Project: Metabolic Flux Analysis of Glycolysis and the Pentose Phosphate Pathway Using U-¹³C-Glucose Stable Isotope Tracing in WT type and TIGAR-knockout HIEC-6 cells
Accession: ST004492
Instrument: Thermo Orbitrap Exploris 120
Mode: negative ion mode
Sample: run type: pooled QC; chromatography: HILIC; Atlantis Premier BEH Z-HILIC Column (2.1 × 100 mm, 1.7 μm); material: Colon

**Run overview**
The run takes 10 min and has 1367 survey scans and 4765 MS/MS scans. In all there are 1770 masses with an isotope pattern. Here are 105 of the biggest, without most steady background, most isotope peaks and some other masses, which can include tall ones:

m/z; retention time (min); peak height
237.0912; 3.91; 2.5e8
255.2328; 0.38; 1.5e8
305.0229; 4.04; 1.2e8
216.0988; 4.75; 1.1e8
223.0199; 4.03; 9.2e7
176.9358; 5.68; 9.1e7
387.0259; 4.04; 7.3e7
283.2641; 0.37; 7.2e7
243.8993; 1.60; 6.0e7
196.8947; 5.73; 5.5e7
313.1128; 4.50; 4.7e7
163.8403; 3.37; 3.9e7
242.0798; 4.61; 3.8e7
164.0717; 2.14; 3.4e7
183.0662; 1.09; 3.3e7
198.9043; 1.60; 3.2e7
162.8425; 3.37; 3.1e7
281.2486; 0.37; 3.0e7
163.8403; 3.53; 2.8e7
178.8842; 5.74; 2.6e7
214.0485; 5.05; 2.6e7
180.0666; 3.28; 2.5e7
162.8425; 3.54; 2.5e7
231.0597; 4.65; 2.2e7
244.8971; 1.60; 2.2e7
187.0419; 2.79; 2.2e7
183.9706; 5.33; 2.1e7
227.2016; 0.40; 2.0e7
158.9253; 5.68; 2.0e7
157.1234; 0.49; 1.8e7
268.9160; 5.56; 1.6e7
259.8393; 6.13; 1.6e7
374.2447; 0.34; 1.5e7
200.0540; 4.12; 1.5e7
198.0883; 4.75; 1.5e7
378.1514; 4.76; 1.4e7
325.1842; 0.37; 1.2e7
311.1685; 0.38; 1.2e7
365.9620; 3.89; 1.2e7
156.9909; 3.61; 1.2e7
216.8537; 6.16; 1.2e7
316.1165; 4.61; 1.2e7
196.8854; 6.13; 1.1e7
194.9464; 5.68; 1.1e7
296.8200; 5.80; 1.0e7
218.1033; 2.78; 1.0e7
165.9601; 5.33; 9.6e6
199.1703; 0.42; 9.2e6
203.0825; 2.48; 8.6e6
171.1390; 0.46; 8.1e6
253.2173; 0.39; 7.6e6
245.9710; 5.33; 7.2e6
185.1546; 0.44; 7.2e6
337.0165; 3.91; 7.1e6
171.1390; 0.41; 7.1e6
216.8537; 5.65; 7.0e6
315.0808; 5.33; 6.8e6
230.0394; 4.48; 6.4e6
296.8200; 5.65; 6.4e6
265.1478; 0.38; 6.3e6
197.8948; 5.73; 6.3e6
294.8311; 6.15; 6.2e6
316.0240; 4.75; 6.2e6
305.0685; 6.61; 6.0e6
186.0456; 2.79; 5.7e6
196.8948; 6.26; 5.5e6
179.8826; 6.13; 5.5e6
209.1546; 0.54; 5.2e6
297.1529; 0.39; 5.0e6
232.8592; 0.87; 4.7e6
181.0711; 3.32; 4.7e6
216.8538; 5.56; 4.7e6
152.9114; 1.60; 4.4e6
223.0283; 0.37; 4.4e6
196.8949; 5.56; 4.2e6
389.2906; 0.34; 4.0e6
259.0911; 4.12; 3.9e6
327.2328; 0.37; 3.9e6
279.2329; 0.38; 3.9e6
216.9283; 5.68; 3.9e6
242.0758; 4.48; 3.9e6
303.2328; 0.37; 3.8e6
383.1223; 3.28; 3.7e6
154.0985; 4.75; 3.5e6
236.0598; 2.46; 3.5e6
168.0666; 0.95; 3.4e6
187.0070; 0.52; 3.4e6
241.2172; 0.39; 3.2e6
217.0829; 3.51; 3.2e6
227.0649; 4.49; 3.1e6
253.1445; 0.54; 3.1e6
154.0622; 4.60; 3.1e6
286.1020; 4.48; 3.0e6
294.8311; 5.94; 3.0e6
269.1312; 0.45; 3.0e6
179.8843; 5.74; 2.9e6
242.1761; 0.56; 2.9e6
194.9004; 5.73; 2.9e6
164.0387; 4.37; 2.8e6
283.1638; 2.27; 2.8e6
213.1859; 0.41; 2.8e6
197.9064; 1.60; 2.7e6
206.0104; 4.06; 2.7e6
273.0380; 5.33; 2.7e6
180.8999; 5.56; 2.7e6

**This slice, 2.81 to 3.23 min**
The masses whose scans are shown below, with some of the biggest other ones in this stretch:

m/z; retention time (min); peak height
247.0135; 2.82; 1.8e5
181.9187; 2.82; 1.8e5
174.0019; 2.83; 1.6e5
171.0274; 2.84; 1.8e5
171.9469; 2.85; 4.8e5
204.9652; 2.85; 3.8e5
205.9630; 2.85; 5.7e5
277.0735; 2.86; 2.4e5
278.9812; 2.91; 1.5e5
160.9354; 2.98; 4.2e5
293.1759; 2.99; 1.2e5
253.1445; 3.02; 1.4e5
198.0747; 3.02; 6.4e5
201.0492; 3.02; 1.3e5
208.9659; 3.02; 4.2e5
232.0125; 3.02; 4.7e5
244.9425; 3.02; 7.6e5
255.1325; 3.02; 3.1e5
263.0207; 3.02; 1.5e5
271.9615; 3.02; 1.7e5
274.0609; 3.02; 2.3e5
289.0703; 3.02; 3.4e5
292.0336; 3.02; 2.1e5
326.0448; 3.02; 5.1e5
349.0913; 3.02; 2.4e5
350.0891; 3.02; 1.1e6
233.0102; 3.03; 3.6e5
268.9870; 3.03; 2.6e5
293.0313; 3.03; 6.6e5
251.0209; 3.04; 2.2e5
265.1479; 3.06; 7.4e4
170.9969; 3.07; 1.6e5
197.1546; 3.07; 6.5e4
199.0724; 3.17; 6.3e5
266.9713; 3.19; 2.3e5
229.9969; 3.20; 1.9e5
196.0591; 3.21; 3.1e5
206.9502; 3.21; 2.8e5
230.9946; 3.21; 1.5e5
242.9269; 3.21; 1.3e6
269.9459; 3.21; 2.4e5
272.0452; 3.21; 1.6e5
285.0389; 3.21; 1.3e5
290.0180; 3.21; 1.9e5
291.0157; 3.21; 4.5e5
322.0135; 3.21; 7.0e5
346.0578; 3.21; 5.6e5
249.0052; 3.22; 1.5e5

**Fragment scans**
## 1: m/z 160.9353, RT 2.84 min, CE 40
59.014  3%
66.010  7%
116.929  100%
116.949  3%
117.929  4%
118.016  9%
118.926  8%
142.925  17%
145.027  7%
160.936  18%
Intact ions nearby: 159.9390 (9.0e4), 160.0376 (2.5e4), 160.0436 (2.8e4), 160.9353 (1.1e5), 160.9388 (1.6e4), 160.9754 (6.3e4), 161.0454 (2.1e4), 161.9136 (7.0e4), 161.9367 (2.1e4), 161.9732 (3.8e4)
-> Reads as inorganic or metal-containing ion. (p = 0.80) The spectrum may be mixed.

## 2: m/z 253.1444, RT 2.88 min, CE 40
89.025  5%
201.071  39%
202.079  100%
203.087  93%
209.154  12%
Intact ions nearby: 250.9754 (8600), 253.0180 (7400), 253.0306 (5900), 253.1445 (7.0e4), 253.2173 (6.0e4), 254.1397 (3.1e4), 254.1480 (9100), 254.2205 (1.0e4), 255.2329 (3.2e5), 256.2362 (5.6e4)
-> No confident formula. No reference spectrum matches. The spectrum may be mixed.

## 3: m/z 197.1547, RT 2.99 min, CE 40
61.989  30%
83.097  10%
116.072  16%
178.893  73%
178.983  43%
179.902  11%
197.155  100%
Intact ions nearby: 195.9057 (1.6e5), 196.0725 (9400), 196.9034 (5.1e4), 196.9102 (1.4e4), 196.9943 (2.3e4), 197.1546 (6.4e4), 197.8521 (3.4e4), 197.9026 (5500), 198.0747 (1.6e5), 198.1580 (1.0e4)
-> Best ion formula, uncertain: C12H21O2-. The spectrum may be mixed.

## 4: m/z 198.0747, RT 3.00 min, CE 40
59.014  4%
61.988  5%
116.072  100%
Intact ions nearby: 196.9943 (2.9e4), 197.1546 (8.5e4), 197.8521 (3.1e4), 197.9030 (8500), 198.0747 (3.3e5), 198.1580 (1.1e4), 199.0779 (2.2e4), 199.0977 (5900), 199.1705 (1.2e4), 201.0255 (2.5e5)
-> C7H13NNaO4-; most likely C6H13NO2 as [M-H+HCOONa]-. No structure assigned. This ion alone may not settle the call. (p = 0.85).
Annotated peaks: 116.072 C5H10NO2- loss of C2H3NaO2

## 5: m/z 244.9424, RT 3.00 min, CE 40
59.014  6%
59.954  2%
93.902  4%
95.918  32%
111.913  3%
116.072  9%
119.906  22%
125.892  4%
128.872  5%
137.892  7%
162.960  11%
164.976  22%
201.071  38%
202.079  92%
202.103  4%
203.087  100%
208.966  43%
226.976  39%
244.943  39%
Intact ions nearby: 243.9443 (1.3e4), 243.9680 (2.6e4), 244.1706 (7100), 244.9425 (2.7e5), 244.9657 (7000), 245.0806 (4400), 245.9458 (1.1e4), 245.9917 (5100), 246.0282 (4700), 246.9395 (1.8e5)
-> Mass differences fit HCl to 208.966, HPO3 to 164.976. No confident formula. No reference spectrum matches.

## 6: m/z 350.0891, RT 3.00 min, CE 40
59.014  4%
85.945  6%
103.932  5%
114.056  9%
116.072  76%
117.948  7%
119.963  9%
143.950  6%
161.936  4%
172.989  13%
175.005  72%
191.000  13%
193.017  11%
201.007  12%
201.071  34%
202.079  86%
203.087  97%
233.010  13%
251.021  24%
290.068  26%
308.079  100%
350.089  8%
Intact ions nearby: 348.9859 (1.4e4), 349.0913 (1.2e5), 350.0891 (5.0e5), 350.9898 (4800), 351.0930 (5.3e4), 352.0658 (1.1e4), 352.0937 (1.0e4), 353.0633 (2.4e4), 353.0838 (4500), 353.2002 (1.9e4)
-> Mass differences fit C2H2O to 308.079, C2H4O2 to 290.068. Ranked ion formulas (unconfirmed): C17H20NO3S2-, score 0.36. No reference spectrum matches.

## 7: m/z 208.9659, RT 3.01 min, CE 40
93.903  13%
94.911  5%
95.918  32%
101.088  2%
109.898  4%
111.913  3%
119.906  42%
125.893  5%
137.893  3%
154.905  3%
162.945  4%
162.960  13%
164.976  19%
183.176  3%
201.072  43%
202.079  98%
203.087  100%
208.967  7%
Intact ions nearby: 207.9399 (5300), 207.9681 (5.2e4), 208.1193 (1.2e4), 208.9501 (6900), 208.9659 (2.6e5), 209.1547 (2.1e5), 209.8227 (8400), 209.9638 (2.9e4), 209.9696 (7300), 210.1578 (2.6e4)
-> Mass differences fit CO2 to 164.976, CH2O2 to 162.960. No confident formula. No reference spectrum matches.

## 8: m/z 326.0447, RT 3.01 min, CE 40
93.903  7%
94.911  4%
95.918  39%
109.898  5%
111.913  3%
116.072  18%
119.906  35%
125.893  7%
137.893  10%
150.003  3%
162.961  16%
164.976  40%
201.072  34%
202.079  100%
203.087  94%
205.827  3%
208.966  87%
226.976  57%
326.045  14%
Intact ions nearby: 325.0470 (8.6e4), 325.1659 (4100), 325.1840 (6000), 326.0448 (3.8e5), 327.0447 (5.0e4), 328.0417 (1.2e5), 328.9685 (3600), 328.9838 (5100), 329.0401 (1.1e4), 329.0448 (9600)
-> Reads as inorganic or metal-containing ion. (p = 0.80)

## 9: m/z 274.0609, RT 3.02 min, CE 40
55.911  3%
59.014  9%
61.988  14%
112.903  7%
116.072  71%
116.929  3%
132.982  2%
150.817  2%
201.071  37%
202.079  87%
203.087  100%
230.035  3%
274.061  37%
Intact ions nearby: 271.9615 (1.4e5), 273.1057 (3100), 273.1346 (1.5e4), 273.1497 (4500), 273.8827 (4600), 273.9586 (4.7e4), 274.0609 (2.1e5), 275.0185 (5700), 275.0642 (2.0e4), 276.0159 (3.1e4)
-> No confident formula. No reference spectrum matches.

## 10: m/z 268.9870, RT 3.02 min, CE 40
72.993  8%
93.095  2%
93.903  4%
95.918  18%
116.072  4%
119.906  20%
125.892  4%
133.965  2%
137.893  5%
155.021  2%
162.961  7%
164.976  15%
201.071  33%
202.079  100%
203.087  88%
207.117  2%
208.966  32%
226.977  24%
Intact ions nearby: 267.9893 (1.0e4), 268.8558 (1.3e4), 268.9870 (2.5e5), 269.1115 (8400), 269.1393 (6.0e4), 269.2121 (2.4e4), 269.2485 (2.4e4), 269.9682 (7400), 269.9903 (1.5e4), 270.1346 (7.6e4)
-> Mass differences fit C2H2O to 226.977, C2H4O2 to 208.966. No confident formula. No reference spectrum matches.

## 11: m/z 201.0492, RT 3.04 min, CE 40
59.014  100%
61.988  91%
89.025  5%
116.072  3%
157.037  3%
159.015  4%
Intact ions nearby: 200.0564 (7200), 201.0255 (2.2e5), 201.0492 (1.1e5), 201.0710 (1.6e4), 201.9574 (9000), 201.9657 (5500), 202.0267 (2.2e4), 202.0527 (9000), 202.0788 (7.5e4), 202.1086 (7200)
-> No confident formula. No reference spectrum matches. The spectrum may be mixed.

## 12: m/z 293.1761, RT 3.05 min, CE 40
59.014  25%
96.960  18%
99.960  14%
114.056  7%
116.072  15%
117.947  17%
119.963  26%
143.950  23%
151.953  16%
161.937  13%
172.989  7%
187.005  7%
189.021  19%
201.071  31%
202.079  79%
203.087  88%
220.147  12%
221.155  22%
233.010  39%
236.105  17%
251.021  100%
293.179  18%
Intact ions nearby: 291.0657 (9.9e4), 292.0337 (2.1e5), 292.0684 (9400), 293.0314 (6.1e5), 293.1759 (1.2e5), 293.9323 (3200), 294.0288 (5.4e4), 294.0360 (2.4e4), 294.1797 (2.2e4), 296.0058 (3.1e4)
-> Best ion formula, uncertain: C17H25O4-. Some main peaks are unassigned, so the spectrum may be mixed. The spectrum may be mixed.

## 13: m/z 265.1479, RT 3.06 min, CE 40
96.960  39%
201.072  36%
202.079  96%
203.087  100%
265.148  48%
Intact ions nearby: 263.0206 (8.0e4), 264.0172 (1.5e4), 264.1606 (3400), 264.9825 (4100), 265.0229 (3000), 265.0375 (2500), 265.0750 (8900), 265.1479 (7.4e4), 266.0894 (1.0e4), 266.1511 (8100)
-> Composition C12H25O4S-; not identified further. Some main peaks are unassigned, so the spectrum may be mixed.

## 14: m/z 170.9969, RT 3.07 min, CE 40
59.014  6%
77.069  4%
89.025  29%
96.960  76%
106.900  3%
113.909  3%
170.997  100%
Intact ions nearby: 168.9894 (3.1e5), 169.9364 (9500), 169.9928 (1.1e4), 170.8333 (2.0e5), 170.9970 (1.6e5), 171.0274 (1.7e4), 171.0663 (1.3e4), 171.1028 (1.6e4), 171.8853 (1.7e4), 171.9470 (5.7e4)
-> Composition C3H7O6S-; not identified further. (p = 0.95).
Annotated peaks: 59.014 C2H3O2-; 89.025 C3H5O3- loss of H2O3S; 96.960 HO4S- loss of C3H6O2; 170.997 precursor

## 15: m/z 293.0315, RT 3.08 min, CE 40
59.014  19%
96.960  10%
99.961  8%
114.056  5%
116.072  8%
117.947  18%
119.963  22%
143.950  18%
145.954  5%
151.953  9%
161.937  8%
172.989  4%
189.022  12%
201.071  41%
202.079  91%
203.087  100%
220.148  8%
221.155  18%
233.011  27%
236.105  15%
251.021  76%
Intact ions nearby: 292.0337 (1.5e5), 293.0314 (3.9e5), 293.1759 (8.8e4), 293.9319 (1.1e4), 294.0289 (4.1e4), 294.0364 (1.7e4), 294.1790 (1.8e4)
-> Mass differences fit C2H2O to 251.021, C2H4O2 to 233.011. No confident formula. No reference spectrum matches.

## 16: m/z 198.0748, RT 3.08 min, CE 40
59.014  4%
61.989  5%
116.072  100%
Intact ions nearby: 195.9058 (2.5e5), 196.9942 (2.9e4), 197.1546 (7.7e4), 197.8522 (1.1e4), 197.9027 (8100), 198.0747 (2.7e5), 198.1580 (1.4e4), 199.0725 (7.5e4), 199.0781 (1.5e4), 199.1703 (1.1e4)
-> C7H13NNaO4-; most likely C6H13NO2 as [M-H+HCOONa]-. No structure assigned. This ion alone may not settle the call. (p = 0.77).
Annotated peaks: 116.072 C5H10NO2- loss of C2H3NaO2

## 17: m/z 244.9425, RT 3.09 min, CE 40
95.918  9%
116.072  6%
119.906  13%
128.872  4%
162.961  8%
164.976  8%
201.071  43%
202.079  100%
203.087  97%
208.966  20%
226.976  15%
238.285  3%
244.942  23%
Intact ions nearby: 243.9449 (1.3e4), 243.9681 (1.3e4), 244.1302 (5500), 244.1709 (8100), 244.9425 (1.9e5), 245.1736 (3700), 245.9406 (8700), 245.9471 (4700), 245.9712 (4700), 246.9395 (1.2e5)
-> Mass differences fit HCl to 208.966. No confident formula. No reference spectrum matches.

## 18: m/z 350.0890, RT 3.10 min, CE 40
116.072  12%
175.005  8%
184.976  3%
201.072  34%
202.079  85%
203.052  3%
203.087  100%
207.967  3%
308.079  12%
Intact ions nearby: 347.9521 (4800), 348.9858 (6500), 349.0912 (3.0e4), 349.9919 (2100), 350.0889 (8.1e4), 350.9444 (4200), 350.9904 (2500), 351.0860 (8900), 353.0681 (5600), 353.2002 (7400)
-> Mass differences fit C2H2O to 308.079. No confident formula. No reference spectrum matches.

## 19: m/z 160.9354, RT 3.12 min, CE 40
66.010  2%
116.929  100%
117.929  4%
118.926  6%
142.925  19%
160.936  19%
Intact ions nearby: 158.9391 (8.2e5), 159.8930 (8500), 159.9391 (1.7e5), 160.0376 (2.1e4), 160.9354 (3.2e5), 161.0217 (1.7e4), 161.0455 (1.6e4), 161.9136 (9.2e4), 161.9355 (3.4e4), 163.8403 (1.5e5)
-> Reads as inorganic or metal-containing ion. (p = 0.80)

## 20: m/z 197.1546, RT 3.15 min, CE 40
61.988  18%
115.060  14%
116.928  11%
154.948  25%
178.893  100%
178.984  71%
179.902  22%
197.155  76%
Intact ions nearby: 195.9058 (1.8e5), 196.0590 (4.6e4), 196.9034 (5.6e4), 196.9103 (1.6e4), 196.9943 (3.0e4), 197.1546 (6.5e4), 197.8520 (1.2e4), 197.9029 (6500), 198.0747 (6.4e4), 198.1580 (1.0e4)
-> Best ion formula, uncertain: C12H21O2-. The spectrum may be mixed.

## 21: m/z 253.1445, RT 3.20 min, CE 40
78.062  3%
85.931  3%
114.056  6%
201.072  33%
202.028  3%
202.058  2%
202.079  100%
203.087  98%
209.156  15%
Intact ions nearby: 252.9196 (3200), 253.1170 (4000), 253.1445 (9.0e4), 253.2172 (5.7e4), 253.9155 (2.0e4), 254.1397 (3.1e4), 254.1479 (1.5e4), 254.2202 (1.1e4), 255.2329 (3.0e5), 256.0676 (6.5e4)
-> Mass differences fit CO2 to 209.156. No confident formula. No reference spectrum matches.

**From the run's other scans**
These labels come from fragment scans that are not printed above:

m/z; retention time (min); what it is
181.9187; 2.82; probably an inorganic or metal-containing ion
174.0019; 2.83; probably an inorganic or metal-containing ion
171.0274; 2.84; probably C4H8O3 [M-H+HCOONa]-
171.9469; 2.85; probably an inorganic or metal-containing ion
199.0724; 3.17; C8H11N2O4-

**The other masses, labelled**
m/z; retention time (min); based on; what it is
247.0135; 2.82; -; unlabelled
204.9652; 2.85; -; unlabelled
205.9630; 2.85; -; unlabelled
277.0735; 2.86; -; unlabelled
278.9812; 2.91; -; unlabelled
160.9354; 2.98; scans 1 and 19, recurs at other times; probably an inorganic or metal-containing ion (perhaps background, or a peak's tail)
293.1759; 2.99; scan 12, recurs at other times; tentatively C17H25O4- (the spectrum may be mixed) (perhaps background, or a peak's tail)
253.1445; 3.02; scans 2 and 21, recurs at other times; unlabelled (perhaps background, or a peak's tail)
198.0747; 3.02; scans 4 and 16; probably C6H13NO2 [M-H+HCOONa]-
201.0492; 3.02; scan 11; unlabelled
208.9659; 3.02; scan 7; unlabelled
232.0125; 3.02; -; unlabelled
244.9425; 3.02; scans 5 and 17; unlabelled
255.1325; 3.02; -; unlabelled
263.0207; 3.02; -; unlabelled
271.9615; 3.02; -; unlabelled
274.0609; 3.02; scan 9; unlabelled
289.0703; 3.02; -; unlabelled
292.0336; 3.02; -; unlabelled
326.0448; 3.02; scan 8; probably an inorganic or metal-containing ion
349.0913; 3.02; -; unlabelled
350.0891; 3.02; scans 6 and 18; unlabelled
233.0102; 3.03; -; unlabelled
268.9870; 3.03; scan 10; unlabelled
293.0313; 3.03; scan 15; unlabelled
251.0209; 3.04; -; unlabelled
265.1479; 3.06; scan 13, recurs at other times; probably C12H25O4S- (the spectrum may be mixed) (perhaps background, or a peak's tail)
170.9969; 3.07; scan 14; C3H7O6S-
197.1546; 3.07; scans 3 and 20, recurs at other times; tentatively C12H21O2- (the spectrum may be mixed) (perhaps background, or a peak's tail)
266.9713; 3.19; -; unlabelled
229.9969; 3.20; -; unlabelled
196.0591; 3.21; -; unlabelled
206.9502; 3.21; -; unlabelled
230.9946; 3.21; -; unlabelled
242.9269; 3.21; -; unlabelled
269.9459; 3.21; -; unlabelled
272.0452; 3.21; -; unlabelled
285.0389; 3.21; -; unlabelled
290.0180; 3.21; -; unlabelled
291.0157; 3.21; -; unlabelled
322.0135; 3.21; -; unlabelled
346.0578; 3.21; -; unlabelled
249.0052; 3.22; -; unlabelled